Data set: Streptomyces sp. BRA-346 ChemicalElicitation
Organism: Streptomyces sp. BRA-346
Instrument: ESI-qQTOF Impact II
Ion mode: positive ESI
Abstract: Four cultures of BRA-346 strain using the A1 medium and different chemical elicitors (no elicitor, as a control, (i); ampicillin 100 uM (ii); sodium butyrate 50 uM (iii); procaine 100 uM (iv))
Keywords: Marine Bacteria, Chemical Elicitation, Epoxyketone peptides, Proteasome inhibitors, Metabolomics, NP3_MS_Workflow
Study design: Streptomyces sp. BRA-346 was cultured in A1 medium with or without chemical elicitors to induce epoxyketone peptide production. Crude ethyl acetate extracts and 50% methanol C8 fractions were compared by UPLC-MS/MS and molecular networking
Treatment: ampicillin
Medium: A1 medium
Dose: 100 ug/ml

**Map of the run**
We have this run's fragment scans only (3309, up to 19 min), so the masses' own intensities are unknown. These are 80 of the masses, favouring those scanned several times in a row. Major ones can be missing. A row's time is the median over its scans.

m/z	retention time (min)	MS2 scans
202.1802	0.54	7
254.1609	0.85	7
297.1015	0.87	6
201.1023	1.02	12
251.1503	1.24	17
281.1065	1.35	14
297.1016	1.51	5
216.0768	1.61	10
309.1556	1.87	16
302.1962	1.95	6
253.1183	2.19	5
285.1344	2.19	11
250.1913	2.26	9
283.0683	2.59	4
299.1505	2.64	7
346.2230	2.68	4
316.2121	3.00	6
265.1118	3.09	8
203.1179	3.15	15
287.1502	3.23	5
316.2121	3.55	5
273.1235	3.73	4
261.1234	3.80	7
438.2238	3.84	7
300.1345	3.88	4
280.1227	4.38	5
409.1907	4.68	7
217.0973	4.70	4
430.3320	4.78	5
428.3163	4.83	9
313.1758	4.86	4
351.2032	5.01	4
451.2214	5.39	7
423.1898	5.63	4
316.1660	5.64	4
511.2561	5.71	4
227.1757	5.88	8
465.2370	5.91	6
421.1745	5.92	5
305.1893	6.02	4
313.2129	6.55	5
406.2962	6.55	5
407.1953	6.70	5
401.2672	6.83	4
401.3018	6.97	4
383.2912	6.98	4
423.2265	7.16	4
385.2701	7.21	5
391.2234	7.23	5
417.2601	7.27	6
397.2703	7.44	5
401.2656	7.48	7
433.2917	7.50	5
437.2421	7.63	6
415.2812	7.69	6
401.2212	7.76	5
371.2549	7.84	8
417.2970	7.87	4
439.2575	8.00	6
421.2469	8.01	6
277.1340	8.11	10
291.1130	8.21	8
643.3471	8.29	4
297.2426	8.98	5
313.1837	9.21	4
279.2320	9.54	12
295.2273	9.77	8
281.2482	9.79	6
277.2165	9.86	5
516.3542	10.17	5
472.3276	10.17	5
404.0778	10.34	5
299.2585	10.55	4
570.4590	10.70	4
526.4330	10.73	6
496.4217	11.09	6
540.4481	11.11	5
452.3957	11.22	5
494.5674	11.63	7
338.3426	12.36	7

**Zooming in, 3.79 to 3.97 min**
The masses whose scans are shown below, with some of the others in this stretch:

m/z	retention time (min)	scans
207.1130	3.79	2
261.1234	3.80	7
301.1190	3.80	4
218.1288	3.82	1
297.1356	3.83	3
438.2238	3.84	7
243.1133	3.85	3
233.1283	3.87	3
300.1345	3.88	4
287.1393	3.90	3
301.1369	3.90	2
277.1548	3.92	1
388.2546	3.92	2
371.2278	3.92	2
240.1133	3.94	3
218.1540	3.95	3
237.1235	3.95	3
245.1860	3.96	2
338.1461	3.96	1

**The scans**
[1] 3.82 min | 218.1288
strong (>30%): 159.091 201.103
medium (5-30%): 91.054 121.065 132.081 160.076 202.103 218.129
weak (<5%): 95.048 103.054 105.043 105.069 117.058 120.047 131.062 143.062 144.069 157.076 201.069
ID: Precursor loses NH3 to 201.103. Peaks explained: 201.103 C12H13N2O+, 121.065 C8H9O+, 91.054 C7H7+. Likely formula C12H15N3O ([M+H]+, ion C12H16N3O+).
Candidates for C12H15N3O [M+H]+, with the chance of each: 2-amino-3-(1H-indol-3-yl)-N-methylpropanamide, CNC(=O)C(N)Cc1c[nH]c2ccccc12, p=0.13; none of these, p=0.87

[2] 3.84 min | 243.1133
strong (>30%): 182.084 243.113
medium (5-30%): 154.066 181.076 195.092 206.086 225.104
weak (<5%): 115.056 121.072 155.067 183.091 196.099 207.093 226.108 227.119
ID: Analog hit: Velnacrine | Nc1c2c(nc3ccccc13)CCCC2O | [M+H]+ | delta +27.9949 | +CO. Formula C14H14N2O2, [M+H]+. The link is tentative.

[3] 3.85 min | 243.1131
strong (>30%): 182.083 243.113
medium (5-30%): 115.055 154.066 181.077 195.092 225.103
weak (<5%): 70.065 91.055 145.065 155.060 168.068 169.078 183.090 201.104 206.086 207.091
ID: Precursor loses H2O to 225.103. Assigned ions: 225.103 C14H13N2O+, 195.092 C13H11N2+, 181.077 C12H9N2+, 154.066 C11H8N+, 115.055 C9H7+, 91.055 C7H7+. Likely formula C14H14N2O2 ([M+H]+, ion C14H15N2O2+).
Candidates for C14H14N2O2 [M+H]+, with the chance of each: Cordysinin E, OCC(O)Cc1nccc2c1[nH]c1ccccc12, p=0.46; Fusarindole C, OCCC(O)c1nccc2c1[nH]c1ccccc12, p=0.05; none of these, p=0.49

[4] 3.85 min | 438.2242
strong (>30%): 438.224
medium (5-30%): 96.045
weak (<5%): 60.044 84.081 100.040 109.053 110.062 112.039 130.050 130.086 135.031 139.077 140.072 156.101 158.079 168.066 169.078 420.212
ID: Fragments with one fitting formula: 130.050 C5H8NO3+, 84.081 C5H10N+, 60.044 C2H6NO+.

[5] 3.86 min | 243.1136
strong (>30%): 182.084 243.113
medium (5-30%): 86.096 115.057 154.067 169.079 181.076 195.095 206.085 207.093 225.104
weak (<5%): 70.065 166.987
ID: Peaks explained: 225.104 C14H13N2O+, 207.093 C14H11N2+, 181.076 C12H9N2+, 154.067 C11H8N+, 70.065 C4H8N+. Likely formula C14H14N2O2 ([M+H]+, ion C14H15N2O2+).
Candidates for C14H14N2O2 [M+H]+, with the chance of each: Cordysinin E, OCC(O)Cc1nccc2c1[nH]c1ccccc12, p=0.46; Fusarindole C, OCCC(O)c1nccc2c1[nH]c1ccccc12, p=0.05; none of these, p=0.49

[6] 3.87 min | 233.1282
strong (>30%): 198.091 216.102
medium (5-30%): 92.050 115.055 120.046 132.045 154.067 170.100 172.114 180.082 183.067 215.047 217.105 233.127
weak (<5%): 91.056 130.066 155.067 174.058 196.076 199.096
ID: Precursor loses NH3 to 216.102, H2O + NH3 to 198.091. Ion formula C13H17N2O2+; adduct and structure open. This scan alone may not settle the call.

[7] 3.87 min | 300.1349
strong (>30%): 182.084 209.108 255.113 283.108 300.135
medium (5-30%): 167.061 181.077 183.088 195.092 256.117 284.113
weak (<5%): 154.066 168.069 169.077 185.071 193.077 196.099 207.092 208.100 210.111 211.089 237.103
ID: Peaks explained: 283.108 C16H15N2O3+, 255.113 C15H15N2O2+, 209.108 C14H13N2+, 181.077 C12H9N2+. Likely formula C16H17N3O3 ([M+H]+, ion C16H18N3O3+).

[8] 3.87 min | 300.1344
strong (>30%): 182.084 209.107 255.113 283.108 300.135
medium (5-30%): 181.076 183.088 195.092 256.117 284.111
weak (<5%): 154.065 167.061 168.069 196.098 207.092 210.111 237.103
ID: Likely formula C16H17N3O3 ([M+H]+, ion C16H18N3O3+).

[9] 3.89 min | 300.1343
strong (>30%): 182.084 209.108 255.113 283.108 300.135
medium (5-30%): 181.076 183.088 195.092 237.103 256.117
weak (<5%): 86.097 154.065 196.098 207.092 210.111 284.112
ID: Likely formula C16H17N3O3 ([M+H]+, ion C16H18N3O3+).

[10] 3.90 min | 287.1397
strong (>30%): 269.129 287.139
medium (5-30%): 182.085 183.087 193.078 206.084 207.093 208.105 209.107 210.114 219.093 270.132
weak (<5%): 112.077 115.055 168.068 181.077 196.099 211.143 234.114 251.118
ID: Peaks explained: 269.129 C16H17N2O2+, 219.093 C15H11N2+, 210.114 C11H16NO3+, 207.093 C14H11N2+. Likely formula C16H18N2O3 ([M+H]+, ion C16H19N2O3+).
Candidates for C16H18N2O3 [M+H]+, with the chance of each: 5-(9H-pyrido[3,4-b]indol-1-yl)pentane-1,2,5-triol, OCC(O)CCC(O)c1nccc2c1[nH]c1ccccc12 (in silico), p=0.07; CC(C(O)CO)C(O)c1nccc2c1[nH]c1ccccc12 (in silico), p=0.05; OCC(O)C(O)CCc1nccc2c1[nH]c1ccccc12 (in silico), p=0.03; none of these, p=0.85

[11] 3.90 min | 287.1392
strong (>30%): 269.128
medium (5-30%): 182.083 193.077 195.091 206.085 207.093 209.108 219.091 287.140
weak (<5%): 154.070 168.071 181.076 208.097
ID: Likely formula C16H18N2O3 ([M+H]+, ion C16H19N2O3+). Class: Harmala alkaloids.
Candidates for C16H18N2O3 [M+H]+, with the chance of each: 5-(9H-pyrido[3,4-b]indol-1-yl)pentane-1,2,5-triol, OCC(O)CCC(O)c1nccc2c1[nH]c1ccccc12 (in silico), p=0.08; OCC(O)C(O)CCc1nccc2c1[nH]c1ccccc12 (in silico), p=0.05; none of these, p=0.87

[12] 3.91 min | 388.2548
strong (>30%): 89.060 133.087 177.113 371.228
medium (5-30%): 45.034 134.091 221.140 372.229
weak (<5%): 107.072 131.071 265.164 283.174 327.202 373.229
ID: Octaethylene glycol, OCCOCCOCCOCCOCCOCCOCCOCCO; C16H34O9, [M+NH4]+. No standard was run. Class: Organooxygen compounds.
Candidates for C16H34O9 [M+NH4]+, with the chance of each: Octaethylene glycol, OCCOCCOCCOCCOCCOCCOCCOCCO, p=0.90; none of these, p=0.10

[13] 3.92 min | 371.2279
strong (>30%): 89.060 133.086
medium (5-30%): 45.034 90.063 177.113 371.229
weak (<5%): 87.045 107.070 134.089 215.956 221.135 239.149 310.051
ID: Elutes with scan 12, and together they fit one molecule, C16H34O9, as [M+NH4]+ there and [M+H]+ here. That would make the ion C16H35O9+.

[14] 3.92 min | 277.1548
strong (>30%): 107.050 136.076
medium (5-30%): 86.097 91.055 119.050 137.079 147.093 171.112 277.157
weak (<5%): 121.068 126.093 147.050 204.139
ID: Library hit: Cyclo(Tyr-Leu); C15H20N2O3; [M+H]+; C1(=O)NC(Cc2ccc(O)cc2)C(=O)NC1CC(C)C. Stereochemistry is not determined.

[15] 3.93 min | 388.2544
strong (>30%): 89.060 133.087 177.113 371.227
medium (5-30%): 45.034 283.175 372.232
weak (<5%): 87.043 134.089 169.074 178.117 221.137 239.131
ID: Octaethylene glycol, OCCOCCOCCOCCOCCOCCOCCOCCO; C16H34O9, [M+NH4]+. No standard was run. Class: Organooxygen compounds.
Candidates for C16H34O9 [M+NH4]+, with the chance of each: Octaethylene glycol, OCCOCCOCCOCCOCCOCCOCCOCCO, p=0.90; none of these, p=0.10

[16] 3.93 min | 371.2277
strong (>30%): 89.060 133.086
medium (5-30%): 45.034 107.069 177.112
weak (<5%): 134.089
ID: Appears at about the same time as scan 12, and together they fit one molecule, C16H34O9, as [M+NH4]+ there and [M+H]+ here. Octaethylene glycol, OCCOCCOCCOCCOCCOCCOCCOCCO; C16H34O9, [M+H]+. No standard was run. Class: Organooxygen compounds.
Candidates for C16H34O9 [M+H]+, with the chance of each: Octaethylene glycol, OCCOCCOCCOCCOCCOCCOCCOCCO, p=0.92; none of these, p=0.08

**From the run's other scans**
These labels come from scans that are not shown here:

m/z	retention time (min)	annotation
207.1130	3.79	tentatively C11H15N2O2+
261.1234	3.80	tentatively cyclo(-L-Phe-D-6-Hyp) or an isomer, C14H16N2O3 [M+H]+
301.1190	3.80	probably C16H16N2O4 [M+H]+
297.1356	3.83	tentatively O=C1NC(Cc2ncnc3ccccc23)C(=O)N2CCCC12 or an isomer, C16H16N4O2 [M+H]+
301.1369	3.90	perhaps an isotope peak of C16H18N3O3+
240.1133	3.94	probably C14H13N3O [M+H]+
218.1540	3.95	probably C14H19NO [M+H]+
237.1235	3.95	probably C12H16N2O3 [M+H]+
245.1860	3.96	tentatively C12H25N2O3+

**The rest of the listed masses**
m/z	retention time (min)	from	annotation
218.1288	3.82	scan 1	probably C12H15N3O [M+H]+
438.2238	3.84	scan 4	not assigned
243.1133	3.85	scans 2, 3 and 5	probably C14H14N2O2 [M+H]+
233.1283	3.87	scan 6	probably C13H17N2O2+
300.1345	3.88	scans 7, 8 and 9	probably C16H17N3O3 [M+H]+
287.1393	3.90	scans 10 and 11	probably C16H18N2O3 [M+H]+
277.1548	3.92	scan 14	putatively Cyclo(Tyr-Leu) or an isomer, C15H20N2O3 [M+H]+
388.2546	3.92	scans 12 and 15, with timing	probably [M+NH4]+ of the molecule that gives 371.2278 (Octaethylene glycol), usually a lab contaminant
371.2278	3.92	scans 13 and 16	Octaethylene glycol, C16H34O9 [M+H]+, usually a lab contaminant
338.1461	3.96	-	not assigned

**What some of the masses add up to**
- At 3.92 min, 2 masses probably come from one molecule, Octaethylene glycol (C16H34O9), usually a lab contaminant: 371.2278 [M+H]+ and 388.2546 [M+NH4]+.